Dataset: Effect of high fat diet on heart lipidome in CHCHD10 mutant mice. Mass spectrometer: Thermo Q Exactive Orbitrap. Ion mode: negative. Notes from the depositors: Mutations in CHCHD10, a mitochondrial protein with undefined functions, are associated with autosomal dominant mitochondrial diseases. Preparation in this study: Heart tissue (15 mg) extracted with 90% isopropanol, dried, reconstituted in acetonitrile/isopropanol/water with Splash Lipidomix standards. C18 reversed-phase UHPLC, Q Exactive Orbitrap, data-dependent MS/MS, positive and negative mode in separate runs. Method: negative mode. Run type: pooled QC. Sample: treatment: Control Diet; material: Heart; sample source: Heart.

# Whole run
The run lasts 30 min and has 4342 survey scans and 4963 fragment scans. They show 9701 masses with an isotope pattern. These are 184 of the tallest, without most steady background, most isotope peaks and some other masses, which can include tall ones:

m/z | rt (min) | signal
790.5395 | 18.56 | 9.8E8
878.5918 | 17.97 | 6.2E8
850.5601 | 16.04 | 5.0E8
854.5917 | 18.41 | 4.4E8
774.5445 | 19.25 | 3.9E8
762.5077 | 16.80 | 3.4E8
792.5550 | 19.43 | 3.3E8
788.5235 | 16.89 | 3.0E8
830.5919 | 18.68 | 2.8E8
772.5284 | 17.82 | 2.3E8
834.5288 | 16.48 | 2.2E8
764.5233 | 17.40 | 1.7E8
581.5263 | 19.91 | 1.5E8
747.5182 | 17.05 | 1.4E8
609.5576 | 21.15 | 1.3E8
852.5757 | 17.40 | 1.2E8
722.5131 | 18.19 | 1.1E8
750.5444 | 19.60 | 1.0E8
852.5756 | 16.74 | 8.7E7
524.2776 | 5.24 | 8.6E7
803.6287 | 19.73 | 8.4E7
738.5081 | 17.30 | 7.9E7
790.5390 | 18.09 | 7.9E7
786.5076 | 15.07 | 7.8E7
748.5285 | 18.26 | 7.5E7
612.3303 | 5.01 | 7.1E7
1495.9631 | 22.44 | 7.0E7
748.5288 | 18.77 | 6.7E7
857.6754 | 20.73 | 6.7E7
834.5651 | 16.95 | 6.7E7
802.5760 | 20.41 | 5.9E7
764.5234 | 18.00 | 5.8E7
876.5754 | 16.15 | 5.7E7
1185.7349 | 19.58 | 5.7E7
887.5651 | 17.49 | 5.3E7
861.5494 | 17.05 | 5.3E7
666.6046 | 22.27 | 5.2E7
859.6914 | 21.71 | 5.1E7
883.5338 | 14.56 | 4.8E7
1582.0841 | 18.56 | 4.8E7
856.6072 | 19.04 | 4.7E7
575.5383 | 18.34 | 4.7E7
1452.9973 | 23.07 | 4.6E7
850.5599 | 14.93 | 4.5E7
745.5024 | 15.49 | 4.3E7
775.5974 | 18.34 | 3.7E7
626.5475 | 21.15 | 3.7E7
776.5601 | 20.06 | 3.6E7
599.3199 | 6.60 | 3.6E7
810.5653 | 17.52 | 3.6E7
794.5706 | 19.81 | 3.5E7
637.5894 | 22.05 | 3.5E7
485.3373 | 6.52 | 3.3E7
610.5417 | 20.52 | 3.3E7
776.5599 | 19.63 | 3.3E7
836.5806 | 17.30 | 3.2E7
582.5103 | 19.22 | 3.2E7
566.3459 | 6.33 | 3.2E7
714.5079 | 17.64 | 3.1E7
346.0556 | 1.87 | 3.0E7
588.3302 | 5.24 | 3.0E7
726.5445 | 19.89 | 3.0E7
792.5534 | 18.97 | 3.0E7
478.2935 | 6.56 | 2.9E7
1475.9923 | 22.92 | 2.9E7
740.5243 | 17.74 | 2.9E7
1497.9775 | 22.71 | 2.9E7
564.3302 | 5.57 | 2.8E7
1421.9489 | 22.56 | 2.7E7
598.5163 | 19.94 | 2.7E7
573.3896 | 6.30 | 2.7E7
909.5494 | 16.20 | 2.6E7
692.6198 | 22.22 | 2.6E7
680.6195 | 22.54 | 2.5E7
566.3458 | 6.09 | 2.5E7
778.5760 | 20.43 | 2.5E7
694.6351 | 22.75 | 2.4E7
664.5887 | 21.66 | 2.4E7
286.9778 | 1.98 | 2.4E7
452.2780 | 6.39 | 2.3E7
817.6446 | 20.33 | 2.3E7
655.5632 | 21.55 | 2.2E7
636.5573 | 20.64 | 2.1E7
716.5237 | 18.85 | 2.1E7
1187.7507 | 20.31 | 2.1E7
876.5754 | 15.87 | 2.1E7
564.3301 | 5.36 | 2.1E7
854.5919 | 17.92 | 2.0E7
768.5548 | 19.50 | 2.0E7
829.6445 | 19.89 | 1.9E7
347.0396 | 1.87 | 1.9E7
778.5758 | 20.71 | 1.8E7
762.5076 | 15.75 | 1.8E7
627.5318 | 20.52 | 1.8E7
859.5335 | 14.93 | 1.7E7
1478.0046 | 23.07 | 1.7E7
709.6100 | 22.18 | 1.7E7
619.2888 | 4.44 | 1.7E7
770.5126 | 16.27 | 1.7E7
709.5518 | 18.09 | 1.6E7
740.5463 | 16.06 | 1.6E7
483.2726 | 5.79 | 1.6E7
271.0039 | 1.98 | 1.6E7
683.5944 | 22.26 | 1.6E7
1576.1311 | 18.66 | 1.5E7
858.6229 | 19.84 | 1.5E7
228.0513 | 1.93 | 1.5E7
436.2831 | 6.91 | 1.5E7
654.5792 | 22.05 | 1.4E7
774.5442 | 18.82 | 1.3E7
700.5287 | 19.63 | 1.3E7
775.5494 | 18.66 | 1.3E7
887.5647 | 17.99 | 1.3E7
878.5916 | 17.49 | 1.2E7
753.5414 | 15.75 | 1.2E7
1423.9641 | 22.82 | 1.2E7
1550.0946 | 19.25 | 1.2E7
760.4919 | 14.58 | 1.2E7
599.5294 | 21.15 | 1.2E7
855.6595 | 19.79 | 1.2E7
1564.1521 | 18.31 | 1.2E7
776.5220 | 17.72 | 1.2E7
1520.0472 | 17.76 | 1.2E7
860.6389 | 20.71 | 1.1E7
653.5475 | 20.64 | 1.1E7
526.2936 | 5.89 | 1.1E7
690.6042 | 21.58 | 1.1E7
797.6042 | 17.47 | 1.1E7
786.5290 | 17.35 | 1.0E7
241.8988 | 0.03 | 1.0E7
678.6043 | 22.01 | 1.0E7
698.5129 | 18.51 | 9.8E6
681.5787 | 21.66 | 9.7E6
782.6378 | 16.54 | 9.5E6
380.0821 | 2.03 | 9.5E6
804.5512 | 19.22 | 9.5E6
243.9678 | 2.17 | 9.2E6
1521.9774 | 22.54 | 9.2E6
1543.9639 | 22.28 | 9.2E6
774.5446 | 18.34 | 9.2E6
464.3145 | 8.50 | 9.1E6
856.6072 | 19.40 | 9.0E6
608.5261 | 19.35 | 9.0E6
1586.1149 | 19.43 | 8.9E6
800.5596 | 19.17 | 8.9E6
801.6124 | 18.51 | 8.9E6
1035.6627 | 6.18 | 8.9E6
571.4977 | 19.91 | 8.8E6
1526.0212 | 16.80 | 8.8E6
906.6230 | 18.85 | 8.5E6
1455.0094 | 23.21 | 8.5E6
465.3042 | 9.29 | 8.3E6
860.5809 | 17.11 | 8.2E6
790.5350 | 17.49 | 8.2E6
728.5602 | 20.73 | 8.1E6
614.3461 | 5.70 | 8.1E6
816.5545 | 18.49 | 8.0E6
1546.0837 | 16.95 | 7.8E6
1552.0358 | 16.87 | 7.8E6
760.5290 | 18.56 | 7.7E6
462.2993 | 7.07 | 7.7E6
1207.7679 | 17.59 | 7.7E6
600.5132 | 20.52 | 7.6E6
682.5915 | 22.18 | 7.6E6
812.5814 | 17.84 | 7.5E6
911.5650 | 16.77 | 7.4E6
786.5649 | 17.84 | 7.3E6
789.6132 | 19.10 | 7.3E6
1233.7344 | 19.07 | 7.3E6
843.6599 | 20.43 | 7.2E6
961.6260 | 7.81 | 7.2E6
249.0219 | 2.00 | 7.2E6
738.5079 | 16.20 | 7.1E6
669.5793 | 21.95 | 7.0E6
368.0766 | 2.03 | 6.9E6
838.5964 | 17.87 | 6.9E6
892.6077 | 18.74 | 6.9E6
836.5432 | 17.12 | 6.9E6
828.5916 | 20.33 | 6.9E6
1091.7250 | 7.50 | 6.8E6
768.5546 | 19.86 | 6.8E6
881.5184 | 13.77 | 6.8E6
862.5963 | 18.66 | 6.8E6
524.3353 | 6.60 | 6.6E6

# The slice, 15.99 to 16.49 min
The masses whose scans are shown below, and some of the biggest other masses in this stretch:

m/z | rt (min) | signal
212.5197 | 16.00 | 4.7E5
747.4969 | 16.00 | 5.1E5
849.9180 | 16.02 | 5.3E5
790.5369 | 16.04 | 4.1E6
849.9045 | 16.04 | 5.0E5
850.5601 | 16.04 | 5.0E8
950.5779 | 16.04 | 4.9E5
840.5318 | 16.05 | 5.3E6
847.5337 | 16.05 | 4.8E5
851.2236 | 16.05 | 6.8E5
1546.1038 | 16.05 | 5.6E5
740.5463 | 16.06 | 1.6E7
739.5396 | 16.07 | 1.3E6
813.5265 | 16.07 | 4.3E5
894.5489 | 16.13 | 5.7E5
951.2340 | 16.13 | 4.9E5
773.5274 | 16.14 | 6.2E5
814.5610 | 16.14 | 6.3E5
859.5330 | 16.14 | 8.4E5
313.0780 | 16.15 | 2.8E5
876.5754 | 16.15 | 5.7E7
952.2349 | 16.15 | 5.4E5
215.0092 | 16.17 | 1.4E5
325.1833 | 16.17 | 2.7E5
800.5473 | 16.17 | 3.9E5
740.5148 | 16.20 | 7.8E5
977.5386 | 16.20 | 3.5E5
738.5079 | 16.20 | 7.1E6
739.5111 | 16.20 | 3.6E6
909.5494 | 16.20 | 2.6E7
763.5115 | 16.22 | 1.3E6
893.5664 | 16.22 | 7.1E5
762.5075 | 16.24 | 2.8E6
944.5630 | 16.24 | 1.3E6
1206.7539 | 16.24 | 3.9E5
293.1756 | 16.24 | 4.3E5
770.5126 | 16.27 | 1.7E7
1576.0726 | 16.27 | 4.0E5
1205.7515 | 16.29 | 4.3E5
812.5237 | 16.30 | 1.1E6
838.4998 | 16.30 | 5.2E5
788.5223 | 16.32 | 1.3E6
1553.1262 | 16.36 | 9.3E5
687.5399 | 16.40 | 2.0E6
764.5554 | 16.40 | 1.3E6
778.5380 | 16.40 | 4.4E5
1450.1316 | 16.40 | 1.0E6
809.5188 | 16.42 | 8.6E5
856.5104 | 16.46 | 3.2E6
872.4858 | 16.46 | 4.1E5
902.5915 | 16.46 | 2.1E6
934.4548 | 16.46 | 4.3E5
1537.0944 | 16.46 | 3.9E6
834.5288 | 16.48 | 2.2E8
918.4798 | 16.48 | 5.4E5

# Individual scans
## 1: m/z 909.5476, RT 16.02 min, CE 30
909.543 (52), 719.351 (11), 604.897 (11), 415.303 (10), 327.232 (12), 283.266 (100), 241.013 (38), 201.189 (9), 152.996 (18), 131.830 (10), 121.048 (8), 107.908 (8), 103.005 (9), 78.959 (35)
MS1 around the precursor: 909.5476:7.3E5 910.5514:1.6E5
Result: The fragments point to phosphatidylinositol: PI 18:0_22:6, C49H83O13P, [M-H]-.
Peak assignments: 78.959 O3P-; 152.996 C3H6O5P-; 241.013 C6H10O8P-; 327.232 C22H31O2-; 909.543 C49H82O13P- (precursor)

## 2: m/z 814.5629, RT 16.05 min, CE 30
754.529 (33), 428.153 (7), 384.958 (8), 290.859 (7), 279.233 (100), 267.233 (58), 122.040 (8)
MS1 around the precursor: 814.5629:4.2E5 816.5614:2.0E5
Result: Ion C44H81NO10P-, likely [M+HCOO]- of C43H80NO8P; structure open. Estimated probability 0.99.
Peak assignments: 267.233 C17H31O2-; 279.233 C18H31O2-

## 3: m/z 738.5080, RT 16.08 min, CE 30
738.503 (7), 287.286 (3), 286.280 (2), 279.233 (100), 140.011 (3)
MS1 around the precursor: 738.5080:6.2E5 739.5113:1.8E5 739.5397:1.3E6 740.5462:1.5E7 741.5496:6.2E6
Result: PE 18:2_18:2, C41H74NO8P, [M-H]-; phosphatidylethanolamine by its class-specific fragments.
Peak assignments: 279.233 C18H31O2-; 738.503 C41H73NO8P- (precursor)

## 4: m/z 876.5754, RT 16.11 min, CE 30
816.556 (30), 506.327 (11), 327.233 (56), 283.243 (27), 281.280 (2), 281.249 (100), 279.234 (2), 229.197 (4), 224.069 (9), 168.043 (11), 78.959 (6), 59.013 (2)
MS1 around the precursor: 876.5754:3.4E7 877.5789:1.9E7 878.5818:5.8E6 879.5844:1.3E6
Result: [M+HCOO]- of PC 18:1_22:6, C48H82NO8P (rule-based lipid annotation).
Peak assignments: 78.959 O3P-; 168.043 C4H11NO4P-; 224.069 C7H15NO5P-; 229.197 C17H25-; 281.249 C18H33O2-; 283.243 C21H31-; 327.233 C22H31O2-; 506.327 C32H44NO4-; 816.556 C47H79NO8P- loss of C2H4O2

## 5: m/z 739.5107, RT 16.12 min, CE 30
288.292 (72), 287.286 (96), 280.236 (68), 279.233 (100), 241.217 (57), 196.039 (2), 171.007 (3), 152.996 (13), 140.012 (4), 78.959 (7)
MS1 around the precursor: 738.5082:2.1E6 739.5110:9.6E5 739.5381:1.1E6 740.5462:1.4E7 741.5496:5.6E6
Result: Lipid PE 36:4 (C41H74NO8P, [M-H]-); chains and positions are not fixed. What was isolated is the M+1 isotope of that ion. Estimated probability 0.91. The spectrum may be mixed.

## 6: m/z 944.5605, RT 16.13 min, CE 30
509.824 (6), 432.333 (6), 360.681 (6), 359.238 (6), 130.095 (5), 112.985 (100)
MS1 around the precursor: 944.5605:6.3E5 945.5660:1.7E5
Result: Best ion formula, uncertain: C50H84NNaO12P-. Another ion of the same compound would help confirm this. Estimated probability 0.88.
Peak assignments: 112.985 C2H2NaO4-; 359.238 C26H31O-; 432.333 C23H46NO6-

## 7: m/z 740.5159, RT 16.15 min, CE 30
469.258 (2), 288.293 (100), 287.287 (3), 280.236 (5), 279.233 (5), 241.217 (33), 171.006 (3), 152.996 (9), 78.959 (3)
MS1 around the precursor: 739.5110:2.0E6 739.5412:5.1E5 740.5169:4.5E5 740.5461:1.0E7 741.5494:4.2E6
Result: Best ion formula, uncertain: C41H73NO8P-. What was isolated is the M+2 isotope of that ion. The spectrum may be mixed.

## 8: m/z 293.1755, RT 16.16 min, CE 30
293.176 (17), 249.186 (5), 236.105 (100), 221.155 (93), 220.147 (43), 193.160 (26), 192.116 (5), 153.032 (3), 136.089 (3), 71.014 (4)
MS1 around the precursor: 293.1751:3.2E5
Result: Likely CC(C)(C)C1=CC(O)(CCC(=O)O)C=C(C(C)(C)C)C1=O or a close isomer (C17H26O4, [M-H]-). Estimated probability 0.82.
Peak assignments: 193.160 C13H21O-; 220.147 C14H20O2-•; 221.155 C14H21O2- loss of C3H4O2; 236.105 C13H16O4-•; 249.186 C16H25O2- loss of CO2; 293.176 C17H25O4- (precursor)
Structure candidates for C17H26O4 [M-H]-, most likely first: 44% CC(C)(C)C1=CC(O)(CCC(=O)O)C=C(C(C)(C)C)C1=O; 56% other

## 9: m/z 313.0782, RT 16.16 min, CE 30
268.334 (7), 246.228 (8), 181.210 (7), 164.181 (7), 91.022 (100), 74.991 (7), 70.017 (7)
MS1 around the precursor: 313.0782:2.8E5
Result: Tentative formulas, best first: C14H18ClN2O2S- 0.76. The first would be C14H19ClN2O2S as [M-H]-. Under C14H18ClN2O2S-: fragments: 91.022 C3H7OS-, 74.991 C2H3OS-.

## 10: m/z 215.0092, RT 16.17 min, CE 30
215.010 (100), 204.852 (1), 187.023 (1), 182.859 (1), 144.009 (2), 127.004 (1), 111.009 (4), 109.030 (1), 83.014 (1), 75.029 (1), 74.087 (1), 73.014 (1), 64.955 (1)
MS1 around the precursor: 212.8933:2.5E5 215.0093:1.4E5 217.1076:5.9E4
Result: Best ion formula, uncertain: C10H3N2O4-.

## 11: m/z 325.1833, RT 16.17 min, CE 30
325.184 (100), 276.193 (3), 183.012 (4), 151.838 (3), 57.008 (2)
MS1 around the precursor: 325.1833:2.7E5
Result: Composition C18H29O3S-; not identified further. A better scan would help confirm this.

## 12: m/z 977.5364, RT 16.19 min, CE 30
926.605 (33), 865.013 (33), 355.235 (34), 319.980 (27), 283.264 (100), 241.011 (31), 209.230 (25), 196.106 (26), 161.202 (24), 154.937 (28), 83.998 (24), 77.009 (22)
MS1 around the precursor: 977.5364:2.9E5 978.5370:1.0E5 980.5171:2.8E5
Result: Elutes with scan 1, and together they fit one molecule, C49H83O13P, as [M-H]- there and [M-H+HCOONa]- here. That would make the ion C50H83NaO15P-.

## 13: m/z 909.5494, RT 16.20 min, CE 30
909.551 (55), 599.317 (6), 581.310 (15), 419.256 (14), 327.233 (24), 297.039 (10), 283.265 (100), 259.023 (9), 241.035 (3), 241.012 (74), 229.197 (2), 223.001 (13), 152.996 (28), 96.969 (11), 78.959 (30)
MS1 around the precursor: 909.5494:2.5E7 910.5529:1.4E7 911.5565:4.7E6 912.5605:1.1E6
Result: PI 18:0_22:6, C49H83O13P, [M-H]-; phosphatidylinositol by its class-specific fragments.
Peak assignments: 78.959 O3P-; 96.969 H2O4P-; 152.996 C3H6O5P-; 223.001 C6H8O7P-; 241.012 C6H10O8P-; 259.023 C6H12O9P-; 297.039 C9H14O9P-; 327.233 C22H31O2-; 419.256 C21H40O6P-; 581.310 C27H50O11P-; 909.551 C49H82O13P- (precursor)

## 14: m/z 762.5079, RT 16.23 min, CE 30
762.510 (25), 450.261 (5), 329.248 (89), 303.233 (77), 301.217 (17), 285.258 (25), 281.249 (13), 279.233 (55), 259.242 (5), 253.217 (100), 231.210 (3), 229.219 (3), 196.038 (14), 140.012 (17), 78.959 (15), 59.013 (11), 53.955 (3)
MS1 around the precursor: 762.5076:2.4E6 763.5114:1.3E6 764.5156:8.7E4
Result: [M-H]- of PE 38:6, C43H74NO8P (rule-based lipid annotation). Only the total of carbons and double bonds is known.
Peak assignments: 59.013 C2H3O2-; 78.959 O3P-; 140.012 C2H7NO4P-; 196.038 C5H11NO5P-; 253.217 C16H29O2-; 259.242 C19H31-; 279.233 C18H31O2-; 281.249 C18H33O2-; 285.258 C21H33-; 301.217 C20H29O2-; 303.233 C20H31O2-; 329.248 C22H33O2-; 450.261 C21H41NO7P-; 762.510 C43H73NO8P- (precursor)

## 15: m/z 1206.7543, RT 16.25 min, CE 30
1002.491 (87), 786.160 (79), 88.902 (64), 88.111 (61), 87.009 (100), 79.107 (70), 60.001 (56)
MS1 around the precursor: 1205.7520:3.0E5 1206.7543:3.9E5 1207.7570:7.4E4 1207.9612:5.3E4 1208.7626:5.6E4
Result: Best ion formula, uncertain: C61H109N2O21-. What was isolated is the M+1 isotope of that ion.

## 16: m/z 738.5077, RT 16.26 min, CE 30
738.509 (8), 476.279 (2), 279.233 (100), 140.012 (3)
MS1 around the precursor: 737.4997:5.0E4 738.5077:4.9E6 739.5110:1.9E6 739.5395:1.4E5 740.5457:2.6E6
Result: The fragments point to phosphatidylethanolamine: PE 18:2_18:2, C41H74NO8P, [M-H]-. Chain lengths come from the fragments; sn-positions and double-bond positions are open.
Peak assignments: 279.233 C18H31O2-; 738.509 C41H73NO8P- (precursor)

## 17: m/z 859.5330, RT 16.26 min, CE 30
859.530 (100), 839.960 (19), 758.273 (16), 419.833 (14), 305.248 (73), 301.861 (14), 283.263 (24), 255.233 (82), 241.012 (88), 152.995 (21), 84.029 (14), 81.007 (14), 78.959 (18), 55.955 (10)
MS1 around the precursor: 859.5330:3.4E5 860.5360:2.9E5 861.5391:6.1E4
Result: PI 16:0_20:3, C45H81O13P, [M-H]-; phosphatidylinositol by its class-specific fragments.
Peak assignments: 78.959 O3P-; 152.995 C3H6O5P-; 241.012 C6H10O8P-; 255.233 C16H31O2-; 305.248 C20H33O2-; 859.530 C45H80O13P- (precursor)

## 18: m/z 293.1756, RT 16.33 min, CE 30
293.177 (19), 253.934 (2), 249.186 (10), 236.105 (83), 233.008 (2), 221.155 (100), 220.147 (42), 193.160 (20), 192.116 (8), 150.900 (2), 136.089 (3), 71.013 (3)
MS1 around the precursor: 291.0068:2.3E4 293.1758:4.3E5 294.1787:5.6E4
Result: Likely CC(C)(C)C1=CC(O)(CCC(=O)O)C=C(C(C)(C)C)C1=O or a close isomer (C17H26O4, [M-H]-). Estimated probability 0.82.
Peak assignments: 193.160 C13H21O-; 220.147 C14H20O2-•; 221.155 C14H21O2- loss of C3H4O2; 236.105 C13H16O4-•; 249.186 C16H25O2- loss of CO2; 293.177 C17H25O4- (precursor)
Structure candidates for C17H26O4 [M-H]-, most likely first: 44% CC(C)(C)C1=CC(O)(CCC(=O)O)C=C(C(C)(C)C)C1=O; 56% other

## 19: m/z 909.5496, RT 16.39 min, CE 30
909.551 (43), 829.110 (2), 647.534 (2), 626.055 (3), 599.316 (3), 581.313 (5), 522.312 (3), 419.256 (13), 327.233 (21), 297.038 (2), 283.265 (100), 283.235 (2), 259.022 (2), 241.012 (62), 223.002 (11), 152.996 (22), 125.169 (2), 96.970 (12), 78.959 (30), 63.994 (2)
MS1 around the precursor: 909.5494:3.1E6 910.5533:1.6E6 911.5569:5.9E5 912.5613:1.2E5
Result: [M-H]- of PI 18:0_22:6, C49H83O13P (rule-based lipid annotation). Double-bond positions are not determined.
Peak assignments: 78.959 O3P-; 96.970 H2O4P-; 152.996 C3H6O5P-; 223.002 C6H8O7P-; 241.012 C6H10O8P-; 283.265 C18H35O2-; 327.233 C22H31O2-; 419.256 C21H40O6P-; 909.551 C49H82O13P- (precursor)

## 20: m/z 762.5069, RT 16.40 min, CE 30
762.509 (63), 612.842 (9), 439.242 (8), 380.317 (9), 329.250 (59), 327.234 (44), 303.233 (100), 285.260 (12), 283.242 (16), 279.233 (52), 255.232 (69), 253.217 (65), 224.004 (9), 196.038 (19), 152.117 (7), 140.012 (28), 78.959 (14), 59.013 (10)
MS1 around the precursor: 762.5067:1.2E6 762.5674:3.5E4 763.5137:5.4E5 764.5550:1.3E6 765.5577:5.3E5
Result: Lipid: PE 38:6 (C43H74NO8P, [M-H]-). Only the total of carbons and double bonds is known.
Peak assignments: 59.013 C2H3O2-; 78.959 O3P-; 140.012 C2H7NO4P-; 196.038 C5H11NO5P-; 253.217 C16H29O2-; 255.232 C16H31O2-; 279.233 C18H31O2-; 303.233 C20H31O2-; 327.234 C22H31O2-; 380.317 C23H42NO3-; 762.509 C43H73NO8P- (precursor)

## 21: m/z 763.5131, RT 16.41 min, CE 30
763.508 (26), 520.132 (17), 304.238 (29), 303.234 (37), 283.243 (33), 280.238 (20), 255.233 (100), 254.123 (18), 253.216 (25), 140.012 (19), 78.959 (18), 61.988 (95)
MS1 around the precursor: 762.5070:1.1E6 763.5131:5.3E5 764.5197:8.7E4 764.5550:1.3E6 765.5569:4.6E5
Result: Best ion formula, uncertain: C43H73NO8P-. Estimated probability 0.88. Likely class: Glycerophospholipids. What was isolated is the M+1 isotope of that ion.

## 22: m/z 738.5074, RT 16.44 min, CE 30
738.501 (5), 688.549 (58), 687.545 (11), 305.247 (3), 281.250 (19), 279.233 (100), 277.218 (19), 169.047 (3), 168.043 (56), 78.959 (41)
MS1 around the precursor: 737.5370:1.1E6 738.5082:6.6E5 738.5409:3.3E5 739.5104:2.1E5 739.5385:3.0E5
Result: A weak lead: PE 36:4, C41H74NO8P, [M-H]-. Estimated probability 0.54.
Peak assignments: 78.959 O3P-; 168.043 C4H11NO4P-; 279.233 C18H31O2-; 738.501 C41H73NO8P- (precursor)

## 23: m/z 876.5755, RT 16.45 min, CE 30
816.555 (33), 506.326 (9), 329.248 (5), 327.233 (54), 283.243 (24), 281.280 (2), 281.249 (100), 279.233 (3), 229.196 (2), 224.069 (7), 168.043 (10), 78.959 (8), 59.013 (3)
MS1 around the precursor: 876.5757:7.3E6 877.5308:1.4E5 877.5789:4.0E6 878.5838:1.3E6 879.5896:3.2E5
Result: [M+HCOO]- of PC 18:1_22:6, C48H82NO8P (rule-based lipid annotation).
Peak assignments: 78.959 O3P-; 168.043 C4H11NO4P-; 224.069 C7H15NO5P-; 281.249 C18H33O2-; 283.243 C21H31-; 327.233 C22H31O2-; 329.248 C22H33O2-; 506.326 C25H49NO7P-; 816.555 C47H79NO8P- loss of C2H4O2

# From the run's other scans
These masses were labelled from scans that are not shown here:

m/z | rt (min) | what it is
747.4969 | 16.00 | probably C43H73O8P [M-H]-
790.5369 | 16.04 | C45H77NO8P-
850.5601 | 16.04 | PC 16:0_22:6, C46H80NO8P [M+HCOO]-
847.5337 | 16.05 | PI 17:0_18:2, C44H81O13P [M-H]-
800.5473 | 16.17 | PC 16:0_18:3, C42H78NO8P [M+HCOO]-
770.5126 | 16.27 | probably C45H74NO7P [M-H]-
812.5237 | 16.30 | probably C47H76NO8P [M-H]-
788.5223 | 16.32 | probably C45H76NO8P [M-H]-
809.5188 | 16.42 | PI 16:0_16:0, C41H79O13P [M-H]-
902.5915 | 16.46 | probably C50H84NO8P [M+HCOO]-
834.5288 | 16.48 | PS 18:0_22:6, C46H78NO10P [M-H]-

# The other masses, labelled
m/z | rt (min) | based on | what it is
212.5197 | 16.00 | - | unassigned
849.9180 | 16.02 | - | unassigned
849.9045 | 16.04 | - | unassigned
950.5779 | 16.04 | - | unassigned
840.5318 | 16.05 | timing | probably [M+Cl]- of the molecule that gives 850.5601 (PC 16:0_22:6)
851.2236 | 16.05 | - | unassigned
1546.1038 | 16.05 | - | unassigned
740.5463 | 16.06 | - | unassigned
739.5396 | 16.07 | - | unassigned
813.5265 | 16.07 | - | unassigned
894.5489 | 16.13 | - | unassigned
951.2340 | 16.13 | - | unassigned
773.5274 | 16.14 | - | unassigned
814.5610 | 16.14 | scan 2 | probably C43H80NO8P [M+HCOO]-
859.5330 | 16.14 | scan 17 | PI 16:0_20:3, C45H81O13P [M-H]-
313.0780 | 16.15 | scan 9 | unassigned
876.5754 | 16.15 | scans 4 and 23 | PC 18:1_22:6, C48H82NO8P [M+HCOO]-
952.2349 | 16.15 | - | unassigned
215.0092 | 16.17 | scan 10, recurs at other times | tentatively C10H3N2O4- (perhaps background, or a peak's tail)
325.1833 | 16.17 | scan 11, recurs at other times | probably C18H29O3S- (perhaps background, or a peak's tail)
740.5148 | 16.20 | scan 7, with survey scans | probably an isotope peak of 738.5079
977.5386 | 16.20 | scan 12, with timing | probably [M-H+HCOONa]- of the molecule that gives 909.5494 (PI 18:0_22:6)
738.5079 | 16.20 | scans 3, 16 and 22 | PE 18:2_18:2, C41H74NO8P [M-H]-
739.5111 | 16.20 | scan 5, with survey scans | probably an isotope peak of 738.5079
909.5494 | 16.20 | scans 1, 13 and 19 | PI 18:0_22:6, C49H83O13P [M-H]-
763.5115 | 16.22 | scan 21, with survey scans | probably an isotope peak of 762.5075
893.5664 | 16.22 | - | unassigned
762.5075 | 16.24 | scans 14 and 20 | PE 38:6, C43H74NO8P [M-H]-
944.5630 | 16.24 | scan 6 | tentatively C50H84NNaO12P-
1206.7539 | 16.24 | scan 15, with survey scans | probably an isotope peak of 1205.7515
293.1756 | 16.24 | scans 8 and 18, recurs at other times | likely CC(C)(C)C1=CC(O)(CCC(=O)O)C=C(C(C)(C)C)C1=O or an isomer, C17H26O4 [M-H]-, usually a lab contaminant (perhaps background, or a peak's tail)
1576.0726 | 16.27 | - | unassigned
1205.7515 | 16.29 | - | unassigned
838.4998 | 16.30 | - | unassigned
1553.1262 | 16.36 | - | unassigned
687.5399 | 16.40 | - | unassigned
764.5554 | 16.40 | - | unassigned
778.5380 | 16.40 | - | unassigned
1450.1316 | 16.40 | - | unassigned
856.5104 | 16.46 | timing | probably [M+Na-2H]- of the molecule that gives 834.5288 (PS 18:0_22:6)
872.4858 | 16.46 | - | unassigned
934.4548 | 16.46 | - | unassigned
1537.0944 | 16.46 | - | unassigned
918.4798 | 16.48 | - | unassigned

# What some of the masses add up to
- At 16.04 min, 2 masses probably come from one molecule, PC 16:0_22:6 (C46H80NO8P): 850.5601 [M+HCOO]- and 840.5318 [M+Cl]-.
- At 16.20 min, 2 masses probably come from one molecule, PI 18:0_22:6 (C49H83O13P): 909.5494 [M-H]- and 977.5386 [M-H+HCOONa]-.
- At 16.48 min, 2 masses probably come from one molecule, PS 18:0_22:6 (C46H78NO10P): 834.5288 [M-H]- and 856.5104 [M+Na-2H]-.